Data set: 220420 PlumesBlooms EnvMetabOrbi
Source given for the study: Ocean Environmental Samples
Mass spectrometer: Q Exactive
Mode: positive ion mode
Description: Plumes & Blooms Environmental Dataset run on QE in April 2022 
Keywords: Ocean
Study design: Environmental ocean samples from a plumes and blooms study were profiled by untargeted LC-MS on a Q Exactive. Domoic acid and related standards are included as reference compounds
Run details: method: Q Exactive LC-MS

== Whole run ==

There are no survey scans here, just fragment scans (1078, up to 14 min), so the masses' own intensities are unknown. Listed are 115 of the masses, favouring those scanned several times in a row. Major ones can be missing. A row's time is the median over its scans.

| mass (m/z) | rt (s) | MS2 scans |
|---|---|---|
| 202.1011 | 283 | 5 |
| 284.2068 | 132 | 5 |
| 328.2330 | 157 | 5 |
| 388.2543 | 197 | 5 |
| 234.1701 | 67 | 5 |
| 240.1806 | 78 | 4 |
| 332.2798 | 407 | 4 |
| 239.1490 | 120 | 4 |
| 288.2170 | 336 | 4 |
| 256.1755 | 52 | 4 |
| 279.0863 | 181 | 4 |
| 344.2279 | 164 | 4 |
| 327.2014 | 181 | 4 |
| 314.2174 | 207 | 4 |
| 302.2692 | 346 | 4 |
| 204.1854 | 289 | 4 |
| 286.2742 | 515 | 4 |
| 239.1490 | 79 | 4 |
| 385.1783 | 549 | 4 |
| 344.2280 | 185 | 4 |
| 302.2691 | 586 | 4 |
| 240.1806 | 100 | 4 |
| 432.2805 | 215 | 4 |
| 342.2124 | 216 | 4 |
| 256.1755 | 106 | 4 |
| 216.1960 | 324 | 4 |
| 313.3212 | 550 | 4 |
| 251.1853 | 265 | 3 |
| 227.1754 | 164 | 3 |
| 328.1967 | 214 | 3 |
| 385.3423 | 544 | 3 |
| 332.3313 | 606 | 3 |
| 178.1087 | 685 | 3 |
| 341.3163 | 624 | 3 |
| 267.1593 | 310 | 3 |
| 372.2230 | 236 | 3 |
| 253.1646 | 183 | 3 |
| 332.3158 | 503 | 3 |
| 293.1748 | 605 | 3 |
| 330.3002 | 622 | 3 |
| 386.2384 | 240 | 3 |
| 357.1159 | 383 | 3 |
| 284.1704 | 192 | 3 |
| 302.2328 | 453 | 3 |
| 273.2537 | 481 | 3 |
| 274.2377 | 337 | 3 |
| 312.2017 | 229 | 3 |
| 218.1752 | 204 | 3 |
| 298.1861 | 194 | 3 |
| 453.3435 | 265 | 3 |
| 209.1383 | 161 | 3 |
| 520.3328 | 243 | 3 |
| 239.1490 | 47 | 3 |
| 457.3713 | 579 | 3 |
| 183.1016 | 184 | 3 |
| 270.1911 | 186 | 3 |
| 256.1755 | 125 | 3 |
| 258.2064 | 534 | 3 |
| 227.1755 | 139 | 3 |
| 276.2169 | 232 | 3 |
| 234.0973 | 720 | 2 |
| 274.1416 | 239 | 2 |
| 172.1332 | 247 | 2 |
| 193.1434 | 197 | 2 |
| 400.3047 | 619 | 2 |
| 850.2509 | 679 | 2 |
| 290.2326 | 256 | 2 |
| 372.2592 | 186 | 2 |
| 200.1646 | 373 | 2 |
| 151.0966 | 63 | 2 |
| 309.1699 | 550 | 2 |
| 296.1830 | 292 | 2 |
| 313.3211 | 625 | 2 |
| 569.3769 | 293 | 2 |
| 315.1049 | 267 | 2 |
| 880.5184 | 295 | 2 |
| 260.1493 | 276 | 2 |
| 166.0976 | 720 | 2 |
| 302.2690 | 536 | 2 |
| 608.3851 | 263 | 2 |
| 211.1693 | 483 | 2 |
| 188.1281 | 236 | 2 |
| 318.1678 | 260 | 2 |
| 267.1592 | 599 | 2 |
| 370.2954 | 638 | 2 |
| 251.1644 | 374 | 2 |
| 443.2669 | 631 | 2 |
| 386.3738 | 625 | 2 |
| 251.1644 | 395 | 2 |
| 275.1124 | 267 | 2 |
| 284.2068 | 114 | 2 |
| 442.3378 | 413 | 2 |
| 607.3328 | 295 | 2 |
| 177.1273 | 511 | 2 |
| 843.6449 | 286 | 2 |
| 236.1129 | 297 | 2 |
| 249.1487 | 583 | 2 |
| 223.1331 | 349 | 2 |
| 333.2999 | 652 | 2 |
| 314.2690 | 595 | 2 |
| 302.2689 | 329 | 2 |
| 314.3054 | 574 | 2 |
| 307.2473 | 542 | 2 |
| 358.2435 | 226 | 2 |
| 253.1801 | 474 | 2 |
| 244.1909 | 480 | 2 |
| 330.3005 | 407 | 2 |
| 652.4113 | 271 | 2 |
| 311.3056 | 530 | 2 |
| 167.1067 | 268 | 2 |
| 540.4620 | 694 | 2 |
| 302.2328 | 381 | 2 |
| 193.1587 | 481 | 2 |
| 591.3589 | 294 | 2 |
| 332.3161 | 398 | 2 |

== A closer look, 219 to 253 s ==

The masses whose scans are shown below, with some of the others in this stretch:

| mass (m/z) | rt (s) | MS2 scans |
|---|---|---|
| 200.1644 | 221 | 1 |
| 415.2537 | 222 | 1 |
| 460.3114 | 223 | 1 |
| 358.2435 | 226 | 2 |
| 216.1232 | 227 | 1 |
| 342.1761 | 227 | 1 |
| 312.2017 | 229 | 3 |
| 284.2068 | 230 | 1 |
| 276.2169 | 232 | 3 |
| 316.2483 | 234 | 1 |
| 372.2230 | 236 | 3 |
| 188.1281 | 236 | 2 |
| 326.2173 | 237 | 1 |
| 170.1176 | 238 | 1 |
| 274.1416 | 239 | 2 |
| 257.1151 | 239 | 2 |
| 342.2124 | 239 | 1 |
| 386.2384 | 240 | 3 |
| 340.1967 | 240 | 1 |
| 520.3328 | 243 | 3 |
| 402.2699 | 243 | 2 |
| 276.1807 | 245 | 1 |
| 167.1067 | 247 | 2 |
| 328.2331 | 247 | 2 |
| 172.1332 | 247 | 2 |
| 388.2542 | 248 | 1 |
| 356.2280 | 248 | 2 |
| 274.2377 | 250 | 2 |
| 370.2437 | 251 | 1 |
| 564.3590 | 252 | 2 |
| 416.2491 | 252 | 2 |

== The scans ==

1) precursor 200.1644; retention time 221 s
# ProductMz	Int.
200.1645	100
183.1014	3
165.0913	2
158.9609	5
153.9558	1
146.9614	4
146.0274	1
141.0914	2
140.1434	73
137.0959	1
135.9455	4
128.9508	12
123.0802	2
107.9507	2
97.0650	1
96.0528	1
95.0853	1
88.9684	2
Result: Composition C11H22NO2+; not identified further. (p = 1.00).
Assigned peaks: m/z 140.1434 C9H18N+ loss of C2H4O2 | m/z 200.1645 C11H22NO2+ (precursor)

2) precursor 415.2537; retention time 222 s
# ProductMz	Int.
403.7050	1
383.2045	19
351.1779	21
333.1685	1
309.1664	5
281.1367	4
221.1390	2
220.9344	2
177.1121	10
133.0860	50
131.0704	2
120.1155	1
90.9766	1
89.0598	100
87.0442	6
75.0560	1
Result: Likely Nonaethylene glycol, OCCOCCOCCOCCOCCOCCOCCOCCOCCO (C18H38O10, [M+H]+). (p = 0.89). Class: Organooxygen compounds.
Assigned peaks: m/z 87.0442 C4H7O2+ | m/z 89.0598 C4H9O2+ | m/z 133.0860 C6H13O3+ | m/z 177.1121 C8H17O4+
Candidates for C18H38O10 [M+H]+, with the chance of each: 0.89 Nonaethylene glycol, OCCOCCOCCOCCOCCOCCOCCOCCOCCO | 0.11 something else

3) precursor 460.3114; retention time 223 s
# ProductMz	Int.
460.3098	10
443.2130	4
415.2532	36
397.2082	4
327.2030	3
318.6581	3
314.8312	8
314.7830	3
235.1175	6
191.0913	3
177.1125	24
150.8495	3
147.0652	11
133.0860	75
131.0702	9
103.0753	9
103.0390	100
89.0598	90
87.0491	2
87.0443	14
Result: [M+NH4]+ of C20H42O10; best candidate, uncertain: PEG-10EO, CCOCCOCCOCCOCCOCCOCCOCCOCCOCCO. (p = 0.51). Class: Organooxygen compounds.
Assigned peaks: m/z 87.0443 C4H7O2+ | m/z 89.0598 C4H9O2+ | m/z 103.0390 C4H7O3+ | m/z 103.0753 C5H11O2+ | m/z 131.0702 C6H11O3+ | m/z 133.0860 C6H13O3+ | m/z 147.0652 C6H11O4+ | m/z 177.1125 C8H17O4+ | m/z 235.1175 C10H19O6+ | m/z 415.2532 C18H39O10+ loss of C2H7N | m/z 460.3098 C20H46NO10+ (precursor)
Candidates for C20H42O10 [M+NH4]+, with the chance of each: 0.51 PEG-10EO, CCOCCOCCOCCOCCOCCOCCOCCOCCOCCO | 0.49 something else

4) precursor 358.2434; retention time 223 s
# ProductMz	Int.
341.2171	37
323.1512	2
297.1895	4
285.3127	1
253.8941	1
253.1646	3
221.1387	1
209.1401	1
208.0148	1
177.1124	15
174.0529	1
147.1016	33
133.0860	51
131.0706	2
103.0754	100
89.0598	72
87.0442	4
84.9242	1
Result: Likely COCCOCCOCCOCCOCCOCCOCCO (C15H32O8, [M+NH4]+). (p = 0.76). Class: Organooxygen compounds.
Assigned peaks: m/z 89.0598 C4H9O2+ | m/z 103.0754 C5H11O2+ | m/z 133.0860 C6H13O3+ | m/z 147.1016 C7H15O3+ | m/z 177.1124 C8H17O4+ | m/z 341.2171 C15H33O8+ loss of NH3
Candidates for C15H32O8 [M+NH4]+, with the chance of each: 0.76 COCCOCCOCCOCCOCCOCCOCCO | 0.24 something else

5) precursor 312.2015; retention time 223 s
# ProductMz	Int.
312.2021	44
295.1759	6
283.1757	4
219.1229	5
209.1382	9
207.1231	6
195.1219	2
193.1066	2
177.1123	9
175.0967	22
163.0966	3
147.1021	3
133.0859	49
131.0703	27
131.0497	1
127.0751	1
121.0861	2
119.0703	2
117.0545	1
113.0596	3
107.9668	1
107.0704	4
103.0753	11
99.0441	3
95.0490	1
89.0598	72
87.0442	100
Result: Ion C13H30NO7+, likely [M+NH4]+ of C13H26O7; structure open. (p = 0.80).
Assigned peaks: m/z 87.0442 C4H7O2+ | m/z 89.0598 C4H9O2+ | m/z 103.0753 C5H11O2+ | m/z 131.0703 C6H11O3+ | m/z 133.0859 C6H13O3+ loss of C7H17NO4 | m/z 177.1123 C8H17O4+ loss of C5H13NO3 | m/z 207.1231 C9H19O5+ loss of C4H11NO2 | m/z 209.1382 C9H21O5+ loss of C4H9NO2 | m/z 219.1229 C10H19O5+ | m/z 295.1759 C13H27O7+ loss of NH3 | m/z 312.2021 C13H30NO7+ (precursor)
Candidates for C13H26O7 [M+NH4]+, with the chance of each: 0.29 COCCOCCOCCOCCOCCC(=O)OC | 0.04 OCCOCCOCCOCCOCCOCC1CO1 | 0.04 COCCOCCOCCOCCOCCOCC=O | 0.63 something else

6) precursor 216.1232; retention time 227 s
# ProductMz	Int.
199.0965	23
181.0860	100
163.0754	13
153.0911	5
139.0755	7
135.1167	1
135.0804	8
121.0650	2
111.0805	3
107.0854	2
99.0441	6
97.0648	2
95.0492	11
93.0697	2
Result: Composition C10H18NO4+; not identified further. (p = 1.00).
Assigned peaks: m/z 95.0492 C6H7O+ loss of C4H11NO3 | m/z 99.0441 C5H7O2+ loss of C5H11NO2 | m/z 135.0804 C9H11O+ | m/z 139.0755 C8H11O2+ loss of C2H7NO2 | m/z 153.0911 C9H13O2+ loss of CH5NO2 | m/z 163.0754 C10H11O2+ loss of 2 H2O + NH3 | m/z 181.0860 C10H13O3+ loss of H2O + NH3 | m/z 199.0965 C10H15O4+ loss of NH3

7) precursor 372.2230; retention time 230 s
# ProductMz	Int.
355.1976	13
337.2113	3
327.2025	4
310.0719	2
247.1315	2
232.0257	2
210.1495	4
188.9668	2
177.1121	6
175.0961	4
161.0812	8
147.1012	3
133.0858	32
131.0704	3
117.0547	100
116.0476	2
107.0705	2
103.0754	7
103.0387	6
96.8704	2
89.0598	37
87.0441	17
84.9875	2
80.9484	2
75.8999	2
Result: Likely COC(=O)COCCOCCOCCOCCOCCOCCO (C15H30O9, [M+NH4]+). (p = 0.73). Class: Carboxylic acids and derivatives.
Assigned peaks: m/z 87.0441 C4H7O2+ | m/z 89.0598 C4H9O2+ | m/z 103.0387 C4H7O3+ | m/z 103.0754 C5H11O2+ | m/z 117.0547 C5H9O3+ | m/z 133.0858 C6H13O3+ | m/z 161.0812 C7H13O4+ | m/z 175.0961 C8H15O4+ | m/z 177.1121 C8H17O4+ loss of C7H17NO5 | m/z 210.1495 C12H20NO2+ | m/z 327.2025 C14H31O8+ loss of CH3NO | m/z 355.1976 C15H31O9+ loss of NH3
Candidates for C15H30O9 [M+NH4]+, with the chance of each: 0.73 COC(=O)COCCOCCOCCOCCOCCOCCO | 0.05 O=C(O)CCOCCOCCOCCOCCOCCOCCO | 0.22 something else

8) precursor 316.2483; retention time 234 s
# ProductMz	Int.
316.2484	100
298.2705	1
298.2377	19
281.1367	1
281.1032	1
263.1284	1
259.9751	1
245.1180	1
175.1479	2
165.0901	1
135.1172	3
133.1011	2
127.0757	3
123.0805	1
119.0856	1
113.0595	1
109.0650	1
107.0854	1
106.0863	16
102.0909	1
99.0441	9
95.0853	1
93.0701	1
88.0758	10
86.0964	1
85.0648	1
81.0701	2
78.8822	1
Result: Composition C17H34NO4+; not identified further. (p = 0.98).
Assigned peaks: m/z 81.0701 C6H9+ | m/z 85.0648 C5H9O+ | m/z 86.0964 C5H12N+ | m/z 88.0758 C4H10NO+ | m/z 93.0701 C7H9+ | m/z 95.0853 C7H11+ | m/z 99.0441 C5H7O2+ | m/z 102.0909 C5H12NO+ | m/z 106.0863 C4H12NO2+ | m/z 107.0854 C8H11+ | m/z 109.0650 C7H9O+ | m/z 113.0595 C6H9O2+ | m/z 119.0856 C9H11+ | m/z 123.0805 C8H11O+ | m/z 127.0757 C7H11O2+ loss of C10H23NO2 | m/z 133.1011 C10H13+ | m/z 135.1172 C10H15+ | m/z 165.0901 C10H13O2+ | m/z 298.2377 C17H32NO3+ loss of H2O | m/z 316.2484 C17H34NO4+ (precursor)

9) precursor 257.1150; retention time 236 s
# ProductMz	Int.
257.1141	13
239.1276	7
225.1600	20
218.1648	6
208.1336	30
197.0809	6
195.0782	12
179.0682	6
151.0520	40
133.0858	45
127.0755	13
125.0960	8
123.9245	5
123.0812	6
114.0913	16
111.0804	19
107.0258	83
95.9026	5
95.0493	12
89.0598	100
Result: [M+H]+ of C10H21ClO5; best candidate, uncertain: 2-[2-[2-[2-(2-chloroethoxy)ethoxy]ethoxy]ethoxy]ethanol, OCCOCCOCCOCCOCCCl. (p = 0.62). Class: Organooxygen compounds.
Assigned peaks: m/z 89.0598 C4H9O2+ loss of C6H13ClO3 | m/z 95.0493 C6H7O+ | m/z 107.0258 C4H8ClO+ loss of C6H14O4 | m/z 111.0804 C7H11O+ | m/z 123.0812 C8H11O+ | m/z 125.0960 C8H13O+ | m/z 127.0755 C7H11O2+ | m/z 133.0858 C6H13O3+ loss of C4H9ClO2 | m/z 151.0520 C6H12ClO2+ loss of C4H10O3 | m/z 195.0782 C8H16ClO3+ loss of C2H6O2 | m/z 257.1141 C10H22ClO5+ (precursor)
Candidates for C10H21ClO5 [M+H]+, with the chance of each: 0.62 2-[2-[2-[2-(2-chloroethoxy)ethoxy]ethoxy]ethoxy]ethanol, OCCOCCOCCOCCOCCCl | 0.38 something else

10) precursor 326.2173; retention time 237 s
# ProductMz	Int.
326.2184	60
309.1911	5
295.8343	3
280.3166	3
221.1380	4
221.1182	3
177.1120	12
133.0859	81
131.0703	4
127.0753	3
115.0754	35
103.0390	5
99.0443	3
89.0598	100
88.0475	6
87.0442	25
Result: Ion C14H32NO7+, likely [M+NH4]+ of C14H28O7; structure open. (p = 0.92).
Assigned peaks: m/z 87.0442 C4H7O2+ | m/z 89.0598 C4H9O2+ | m/z 103.0390 C4H7O3+ | m/z 115.0754 C6H11O2+ | m/z 131.0703 C6H11O3+ | m/z 133.0859 C6H13O3+ loss of C8H19NO4 | m/z 177.1120 C8H17O4+ loss of C6H15NO3 | m/z 221.1380 C10H21O5+ loss of C4H11NO2 | m/z 309.1911 C14H29O7+ loss of NH3 | m/z 326.2184 C14H32NO7+ (precursor)
Candidates, with the chance of each: 0.45 21-Crown-7, C1COCCOCCOCCOCCOCCOCCO1 as [M+NH4]+ | 0.12 C=COCCOCCOCCOCCOCCOCCO as [M+NH4]+ | 0.07 2-methyl-1,3,6,9,12,15,18-heptaoxacycloicosane, CC1OCCOCCOCCOCCOCCOCCO1 as [M+NH4]+ | 0.03 NCCOCCOCCOCCOCCOCCOCCO as [M+H]+ | 0.33 something else

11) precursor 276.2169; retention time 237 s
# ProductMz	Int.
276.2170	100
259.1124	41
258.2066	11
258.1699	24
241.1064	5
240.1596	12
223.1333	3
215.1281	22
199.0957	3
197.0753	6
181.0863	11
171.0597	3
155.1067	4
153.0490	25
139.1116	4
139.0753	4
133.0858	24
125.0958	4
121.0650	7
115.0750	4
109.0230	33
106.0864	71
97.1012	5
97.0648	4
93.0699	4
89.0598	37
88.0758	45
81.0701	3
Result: Composition C14H30NO4+; not identified further. (p = 0.90).
Assigned peaks: m/z 81.0701 C6H9+ | m/z 88.0758 C4H10NO+ loss of C10H20O3 | m/z 93.0699 C7H9+ | m/z 97.0648 C6H9O+ | m/z 97.1012 C7H13+ loss of C7H17NO4 | m/z 106.0864 C4H12NO2+ loss of C10H18O2 | m/z 115.0750 C6H11O2+ loss of C8H19NO2 | m/z 121.0650 C8H9O+ | m/z 125.0958 C8H13O+ | m/z 139.0753 C8H11O2+ | m/z 139.1116 C9H15O+ | m/z 258.2066 C14H28NO3+ loss of H2O | m/z 276.2170 C14H30NO4+ (precursor)

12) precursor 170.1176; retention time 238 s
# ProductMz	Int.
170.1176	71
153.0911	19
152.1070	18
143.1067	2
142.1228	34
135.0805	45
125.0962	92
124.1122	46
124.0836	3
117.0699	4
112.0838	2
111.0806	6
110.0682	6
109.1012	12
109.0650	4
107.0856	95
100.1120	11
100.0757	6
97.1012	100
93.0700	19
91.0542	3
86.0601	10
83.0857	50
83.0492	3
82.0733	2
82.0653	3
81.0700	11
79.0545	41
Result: Composition C9H16NO2+; not identified further. (p = 1.00).
Assigned peaks: m/z 79.0545 C6H7+ loss of C3H9NO2 | m/z 81.0700 C6H9+ loss of C3H7NO2 | m/z 83.0857 C6H11+ loss of C3H5NO2 | m/z 86.0601 C4H8NO+ loss of C5H8O | m/z 93.0700 C7H9+ loss of C2H7NO2 | m/z 97.1012 C7H13+ loss of C2H3NO2 | m/z 100.0757 C5H10NO+ loss of C4H6O | m/z 100.1120 C6H14N+ loss of C3H2O2 | m/z 107.0856 C8H11+ loss of CH5NO2 | m/z 109.1012 C8H13+ loss of CH3NO2 | m/z 111.0806 C7H11O+ loss of C2H5NO | m/z 117.0699 C9H9+ loss of 2 H2O + NH3 | m/z 124.1122 C8H14N+ loss of CH2O2 | m/z 125.0962 C8H13O+ loss of CH3NO | m/z 135.0805 C9H11O+ loss of H2O + NH3 | m/z 142.1228 C8H16NO+ loss of CO | m/z 152.1070 C9H14NO+ loss of H2O | m/z 153.0911 C9H13O2+ loss of NH3 | m/z 170.1176 C9H16NO2+ (precursor)

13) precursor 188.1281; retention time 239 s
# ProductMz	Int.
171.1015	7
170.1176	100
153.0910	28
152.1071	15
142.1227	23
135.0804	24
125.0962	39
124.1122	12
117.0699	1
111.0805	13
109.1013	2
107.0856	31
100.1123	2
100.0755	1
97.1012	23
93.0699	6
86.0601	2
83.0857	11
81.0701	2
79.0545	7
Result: [M+H]+ of C9H17NO3; best candidate, uncertain: 9-amino-9-oxononanoic acid, NC(=O)CCCCCCCC(=O)O. (p = 0.53). Class: Fatty Acyls.
Assigned peaks: m/z 79.0545 C6H7+ | m/z 83.0857 C6H11+ loss of C3H7NO3 | m/z 93.0699 C7H9+ | m/z 97.1012 C7H13+ loss of C2H5NO3 | m/z 107.0856 C8H11+ | m/z 111.0805 C7H11O+ loss of C2H7NO2 | m/z 124.1122 C8H14N+ loss of CH2O2 + H2O | m/z 125.0962 C8H13O+ loss of CH5NO2 | m/z 135.0804 C9H11O+ loss of 2 H2O + NH3 | m/z 142.1227 C8H16NO+ loss of CH2O2 | m/z 152.1071 C9H14NO+ loss of 2 H2O | m/z 153.0910 C9H13O2+ loss of H2O + NH3 | m/z 170.1176 C9H16NO2+ loss of H2O | m/z 171.1015 C9H15O3+ loss of NH3
Candidates for C9H17NO3 [M+H]+, with the chance of each: 0.53 9-amino-9-oxononanoic acid, NC(=O)CCCCCCCC(=O)O | 0.07 8-amino-7-oxononanoic acid, CC(N)C(=O)CCCCCC(=O)O | 0.05 8-amino-2-methyl-8-oxooctanoic acid, CC(CCCCCC(N)=O)C(=O)O | 0.35 something else

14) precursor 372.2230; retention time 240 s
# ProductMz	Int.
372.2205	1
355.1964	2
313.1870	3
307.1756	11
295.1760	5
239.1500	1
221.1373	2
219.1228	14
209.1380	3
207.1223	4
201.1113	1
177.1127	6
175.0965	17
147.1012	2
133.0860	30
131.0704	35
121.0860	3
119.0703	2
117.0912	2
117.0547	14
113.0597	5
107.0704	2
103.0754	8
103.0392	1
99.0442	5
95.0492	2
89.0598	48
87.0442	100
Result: Ion C15H34NO9+, likely [M+NH4]+ of C15H30O9; structure open. (p = 0.87).
Assigned peaks: m/z 87.0442 C4H7O2+ | m/z 89.0598 C4H9O2+ | m/z 99.0442 C5H7O2+ | m/z 103.0754 C5H11O2+ | m/z 113.0597 C6H9O2+ | m/z 117.0547 C5H9O3+ | m/z 131.0704 C6H11O3+ | m/z 133.0860 C6H13O3+ | m/z 175.0965 C8H15O4+ | m/z 177.1127 C8H17O4+ loss of C7H17NO5 | m/z 295.1760 C13H27O7+ loss of C2H7NO2 | m/z 307.1756 C14H27O7+ | m/z 372.2205 C15H34NO9+ (precursor)
Candidates for C15H30O9 [M+NH4]+, with the chance of each: 0.12 O=C(O)CCOCCOCCOCCOCCOCCOCCO | 0.05 CC(=O)OCCOCCOCCOCCOCCOCCOCO (in silico) | 0.04 CC(=O)OCOCCOCCOCCOCCOCCOCCO (in silico) | 0.79 something else

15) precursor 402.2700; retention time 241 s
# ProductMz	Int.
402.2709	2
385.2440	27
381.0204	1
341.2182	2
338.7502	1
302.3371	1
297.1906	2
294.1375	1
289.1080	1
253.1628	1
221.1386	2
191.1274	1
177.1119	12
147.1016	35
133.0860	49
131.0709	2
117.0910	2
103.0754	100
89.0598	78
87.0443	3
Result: Likely COCCOCCOCCOCCOCCOCCOCCOCCO (C17H36O9, [M+NH4]+). (p = 0.77). Class: Organooxygen compounds.
Assigned peaks: m/z 89.0598 C4H9O2+ | m/z 103.0754 C5H11O2+ | m/z 133.0860 C6H13O3+ | m/z 147.1016 C7H15O3+ | m/z 177.1119 C8H17O4+ | m/z 385.2440 C17H37O9+ loss of NH3 | m/z 402.2709 C17H40NO9+ (precursor)
Candidates for C17H36O9 [M+NH4]+, with the chance of each: 0.77 COCCOCCOCCOCCOCCOCCOCCOCCO | 0.23 something else

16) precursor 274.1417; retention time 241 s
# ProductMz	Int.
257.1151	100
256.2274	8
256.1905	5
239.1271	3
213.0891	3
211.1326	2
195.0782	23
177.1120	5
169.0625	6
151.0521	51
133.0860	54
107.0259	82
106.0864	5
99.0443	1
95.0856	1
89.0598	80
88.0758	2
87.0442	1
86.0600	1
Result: Appears at about the same time as scan 9, and the two masses fit one molecule, C10H21ClO5, as [M+H]+ there and [M+NH4]+ here. Likely 2-[2-[2-[2-(2-chloroethoxy)ethoxy]ethoxy]ethoxy]ethanol, OCCOCCOCCOCCOCCCl (C10H21ClO5, [M+NH4]+). (p = 0.72). Class: Organooxygen compounds.
Assigned peaks: m/z 89.0598 C4H9O2+ | m/z 107.0259 C4H8ClO+ | m/z 133.0860 C6H13O3+ | m/z 169.0625 C6H14ClO3+ loss of C4H11NO2 | m/z 177.1120 C8H17O4+ | m/z 195.0782 C8H16ClO3+ | m/z 257.1151 C10H22ClO5+ loss of NH3
Candidates for C10H21ClO5 [M+NH4]+, with the chance of each: 0.72 2-[2-[2-[2-(2-chloroethoxy)ethoxy]ethoxy]ethoxy]ethanol, OCCOCCOCCOCCOCCCl | 0.28 something else

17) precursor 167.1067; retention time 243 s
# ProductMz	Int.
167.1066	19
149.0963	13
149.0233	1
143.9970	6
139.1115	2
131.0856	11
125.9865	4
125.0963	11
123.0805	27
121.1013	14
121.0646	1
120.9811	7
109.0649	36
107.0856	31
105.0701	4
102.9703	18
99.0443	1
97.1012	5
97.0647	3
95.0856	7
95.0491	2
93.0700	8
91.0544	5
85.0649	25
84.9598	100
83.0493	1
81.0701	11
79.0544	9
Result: Ion C10H15O2+, likely [M+H]+ of C10H14O2; structure open. (p = 0.84).
Assigned peaks: m/z 79.0544 C6H7+ loss of C4H8O2 | m/z 81.0701 C6H9+ loss of C4H6O2 | m/z 85.0649 C5H9O+ loss of C5H6O | m/z 91.0544 C7H7+ loss of C3H8O2 | m/z 93.0700 C7H9+ loss of C3H6O2 | m/z 95.0856 C7H11+ loss of C3H4O2 | m/z 97.1012 C7H13+ loss of C3H2O2 | m/z 107.0856 C8H11+ loss of C2H4O2 | m/z 109.0649 C7H9O+ loss of C3H6O | m/z 121.1013 C9H13+ loss of CH2O2 | m/z 123.0805 C8H11O+ loss of C2H4O | m/z 125.0963 C8H13O+ loss of C2H2O | m/z 131.0856 C10H11+ loss of 2 H2O | m/z 149.0963 C10H13O+ loss of H2O | m/z 167.1066 C10H15O2+ (precursor)

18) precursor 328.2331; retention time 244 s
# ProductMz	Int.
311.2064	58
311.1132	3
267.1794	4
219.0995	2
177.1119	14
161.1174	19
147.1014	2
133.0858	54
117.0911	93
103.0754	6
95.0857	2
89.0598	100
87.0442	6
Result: Likely CCOCCOCCOCCOCCOCCOCCO (C14H30O7, [M+NH4]+). (p = 0.73). Class: Organooxygen compounds.
Assigned peaks: m/z 87.0442 C4H7O2+ | m/z 89.0598 C4H9O2+ | m/z 103.0754 C5H11O2+ | m/z 117.0911 C6H13O2+ | m/z 133.0858 C6H13O3+ | m/z 161.1174 C8H17O3+ | m/z 177.1119 C8H17O4+ | m/z 311.2064 C14H31O7+ loss of NH3
Candidates for C14H30O7 [M+NH4]+, with the chance of each: 0.73 CCOCCOCCOCCOCCOCCOCCO | 0.27 something else

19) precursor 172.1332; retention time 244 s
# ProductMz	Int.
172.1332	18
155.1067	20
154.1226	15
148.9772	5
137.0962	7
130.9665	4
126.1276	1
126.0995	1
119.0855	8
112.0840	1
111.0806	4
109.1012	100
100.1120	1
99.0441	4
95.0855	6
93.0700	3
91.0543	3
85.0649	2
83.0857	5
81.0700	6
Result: Ion C9H18NO2+, likely [M+NH4]+ of C9H14O2; structure open. (p = 0.82).
Assigned peaks: m/z 81.0700 C6H9+ loss of C3H9NO2 | m/z 83.0857 C6H11+ loss of C3H7NO2 | m/z 95.0855 C7H11+ loss of C2H7NO2 | m/z 99.0441 C5H7O2+ loss of C4H11N | m/z 109.1012 C8H13+ loss of CH5NO2 | m/z 119.0855 C9H11+ loss of 2 H2O + NH3 | m/z 137.0962 C9H13O+ loss of H2O + NH3 | m/z 154.1226 C9H16NO+ loss of H2O | m/z 155.1067 C9H15O2+ loss of NH3 | m/z 172.1332 C9H18NO2+ (precursor)

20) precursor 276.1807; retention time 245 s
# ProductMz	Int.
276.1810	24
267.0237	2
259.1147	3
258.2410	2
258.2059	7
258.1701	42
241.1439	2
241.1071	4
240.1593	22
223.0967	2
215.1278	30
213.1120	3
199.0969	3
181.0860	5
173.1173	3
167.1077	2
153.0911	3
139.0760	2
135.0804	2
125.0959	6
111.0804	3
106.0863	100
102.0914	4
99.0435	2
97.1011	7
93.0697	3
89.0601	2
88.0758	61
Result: Ion C13H26NO5+, likely [M+H]+ of C13H25NO5; structure open. (p = 0.98).
Assigned peaks: m/z 88.0758 C4H10NO+ loss of C9H16O4 | m/z 97.1011 C7H13+ loss of C6H13NO5 | m/z 106.0863 C4H12NO2+ loss of C9H14O3 | m/z 125.0959 C8H13O+ loss of C5H13NO4 | m/z 181.0860 C10H13O3+ | m/z 215.1278 C11H19O4+ loss of C2H7NO | m/z 240.1593 C13H22NO3+ loss of 2 H2O | m/z 258.1701 C13H24NO4+ loss of H2O | m/z 276.1810 C13H26NO5+ (precursor)
Candidates for C13H25NO5 [M+H]+, with the chance of each: 0.19 O=C(O)CCCCCCCC(=O)OCCNCCO (in silico) | 0.05 O=C(O)CCCCCCCC(=O)N(CCO)CCO (in silico) | 0.76 something else

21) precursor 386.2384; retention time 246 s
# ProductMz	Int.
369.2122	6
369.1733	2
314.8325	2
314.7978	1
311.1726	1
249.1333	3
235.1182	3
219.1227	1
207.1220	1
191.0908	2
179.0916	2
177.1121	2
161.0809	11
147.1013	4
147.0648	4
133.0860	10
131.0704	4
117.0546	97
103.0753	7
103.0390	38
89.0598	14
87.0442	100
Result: Ion C16H36NO9+, likely [M+NH4]+ of C16H32O9; structure open. (p = 0.98).
Assigned peaks: m/z 87.0442 C4H7O2+ | m/z 89.0598 C4H9O2+ | m/z 103.0390 C4H7O3+ | m/z 103.0753 C5H11O2+ | m/z 117.0546 C5H9O3+ | m/z 133.0860 C6H13O3+ | m/z 147.0648 C6H11O4+ | m/z 161.0809 C7H13O4+ | m/z 369.2122 C16H33O9+ loss of NH3
Candidates for C16H32O9 [M+NH4]+, with the chance of each: 0.18 COC(=O)CCOCCOCCOCCOCCOCCOCCO | 0.04 COCCOCCOCCOCCOCCOCCOCC(=O)OC | 0.03 COCCOCCOCCOCCOCCOCCOCCC(=O)O | 0.75 something else

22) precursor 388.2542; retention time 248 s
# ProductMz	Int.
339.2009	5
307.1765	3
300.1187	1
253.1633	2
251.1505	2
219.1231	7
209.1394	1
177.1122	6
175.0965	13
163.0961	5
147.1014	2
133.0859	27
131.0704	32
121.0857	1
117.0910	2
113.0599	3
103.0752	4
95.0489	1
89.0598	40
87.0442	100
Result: [M+NH4]+ of C16H34O9; a weak lead is COC(COCCOCCOCCOCCOCCOCCO)OC or something close to it. (p = 0.51). Class: Organooxygen compounds.
Assigned peaks: m/z 87.0442 C4H7O2+ | m/z 89.0598 C4H9O2+ | m/z 103.0752 C5H11O2+ | m/z 131.0704 C6H11O3+ | m/z 133.0859 C6H13O3+ | m/z 163.0961 C7H15O4+ | m/z 175.0965 C8H15O4+ | m/z 177.1122 C8H17O4+ | m/z 339.2009 C15H31O8+

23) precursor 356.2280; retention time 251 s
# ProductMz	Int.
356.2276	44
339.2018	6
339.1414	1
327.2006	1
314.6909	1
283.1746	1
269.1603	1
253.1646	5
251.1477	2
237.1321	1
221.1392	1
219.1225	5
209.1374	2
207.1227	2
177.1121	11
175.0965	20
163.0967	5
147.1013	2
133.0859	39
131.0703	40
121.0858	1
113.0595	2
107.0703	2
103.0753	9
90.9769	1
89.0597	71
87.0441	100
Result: Ion C15H34NO8+, likely [M+NH4]+ of C15H30O8; structure open. (p = 0.92).
Assigned peaks: m/z 87.0441 C4H7O2+ | m/z 89.0597 C4H9O2+ | m/z 103.0753 C5H11O2+ | m/z 131.0703 C6H11O3+ | m/z 133.0859 C6H13O3+ | m/z 163.0967 C7H15O4+ loss of C8H19NO4 | m/z 175.0965 C8H15O4+ | m/z 177.1121 C8H17O4+ loss of C7H17NO4 | m/z 253.1646 C11H25O6+ loss of C4H9NO2 | m/z 339.2018 C15H31O8+ loss of NH3 | m/z 356.2276 C15H34NO8+ (precursor)
Candidates for C15H30O8 [M+NH4]+, with the chance of each: 0.40 COCCOCCOCCOCCOCCOCCC(=O)OC | 0.04 COCCOCCOCCOCCOCCOCCOCC=O | 0.56 something else

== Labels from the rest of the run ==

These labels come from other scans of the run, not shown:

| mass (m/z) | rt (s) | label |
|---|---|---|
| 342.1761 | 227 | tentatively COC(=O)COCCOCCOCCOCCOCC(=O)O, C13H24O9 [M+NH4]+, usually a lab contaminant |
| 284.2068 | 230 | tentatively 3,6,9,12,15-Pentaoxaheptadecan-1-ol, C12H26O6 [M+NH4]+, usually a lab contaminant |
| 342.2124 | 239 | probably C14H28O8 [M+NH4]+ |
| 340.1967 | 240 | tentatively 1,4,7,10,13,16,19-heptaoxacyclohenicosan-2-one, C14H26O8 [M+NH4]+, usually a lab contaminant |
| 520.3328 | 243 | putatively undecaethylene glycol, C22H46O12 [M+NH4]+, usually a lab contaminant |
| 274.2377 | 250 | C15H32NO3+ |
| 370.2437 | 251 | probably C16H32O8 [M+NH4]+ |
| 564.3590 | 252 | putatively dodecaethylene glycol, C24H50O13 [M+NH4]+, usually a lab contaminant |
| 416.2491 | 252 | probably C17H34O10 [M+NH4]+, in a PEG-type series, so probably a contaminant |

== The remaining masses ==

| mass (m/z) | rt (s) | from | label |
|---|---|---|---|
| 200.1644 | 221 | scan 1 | C11H22NO2+ |
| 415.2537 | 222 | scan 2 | likely Nonaethylene glycol, C18H38O10 [M+H]+, usually a lab contaminant |
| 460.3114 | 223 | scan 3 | tentatively PEG-10EO, C20H42O10 [M+NH4]+, usually a lab contaminant |
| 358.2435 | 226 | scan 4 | likely COCCOCCOCCOCCOCCOCCOCCO, C15H32O8 [M+NH4]+, usually a lab contaminant |
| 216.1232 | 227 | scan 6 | C10H18NO4+ |
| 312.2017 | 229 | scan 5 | probably C13H26O7 [M+NH4]+, in a PEG-type series, so probably a contaminant |
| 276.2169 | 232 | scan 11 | C14H30NO4+ |
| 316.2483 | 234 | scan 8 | C17H34NO4+ |
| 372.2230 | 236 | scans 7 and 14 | likely COC(=O)COCCOCCOCCOCCOCCOCCO, C15H30O9 [M+NH4]+, usually a lab contaminant |
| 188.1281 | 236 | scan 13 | tentatively 9-amino-9-oxononanoic acid, C9H17NO3 [M+H]+ |
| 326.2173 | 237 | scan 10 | probably C14H28O7 [M+NH4]+ |
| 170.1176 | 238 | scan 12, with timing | probably [M+H-H2O]+ of the molecule that gives 188.1281 (tentatively 9-amino-9-oxononanoic acid) |
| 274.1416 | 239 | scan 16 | likely 2-[2-[2-[2-(2-chloroethoxy)ethoxy]ethoxy]ethoxy]ethanol, C10H21ClO5 [M+NH4]+, usually a lab contaminant |
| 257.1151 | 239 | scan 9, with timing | probably [M+H]+ of the molecule that gives 274.1416 (C10H21ClO5), usually a lab contaminant |
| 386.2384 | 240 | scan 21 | probably C16H32O9 [M+NH4]+ |
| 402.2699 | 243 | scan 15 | likely COCCOCCOCCOCCOCCOCCOCCOCCO, C17H36O9 [M+NH4]+, usually a lab contaminant |
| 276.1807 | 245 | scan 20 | probably C13H25NO5 [M+H]+ |
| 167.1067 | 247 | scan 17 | probably C10H14O2 [M+H]+ |
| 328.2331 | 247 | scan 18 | likely CCOCCOCCOCCOCCOCCOCCO, C14H30O7 [M+NH4]+, usually a lab contaminant |
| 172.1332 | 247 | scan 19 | probably C9H14O2 [M+NH4]+ |
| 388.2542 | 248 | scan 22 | tentatively COC(COCCOCCOCCOCCOCCOCCO)OC or an isomer, C16H34O9 [M+NH4]+, usually a lab contaminant |
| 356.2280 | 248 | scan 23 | probably C15H30O8 [M+NH4]+, in a PEG-type series, so probably a contaminant |

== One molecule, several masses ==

- At 236 s, 2 masses probably come from one molecule, tentatively 9-amino-9-oxononanoic acid (C9H17NO3): 188.1281 [M+H]+ and 170.1176 [M+H-H2O]+.
- At 239 s, 2 masses probably come from one molecule, likely 2-[2-[2-[2-(2-chloroethoxy)ethoxy]ethoxy]ethoxy]ethanol (C10H21ClO5), usually a lab contaminant: 274.1416 [M+NH4]+ and 257.1151 [M+H]+.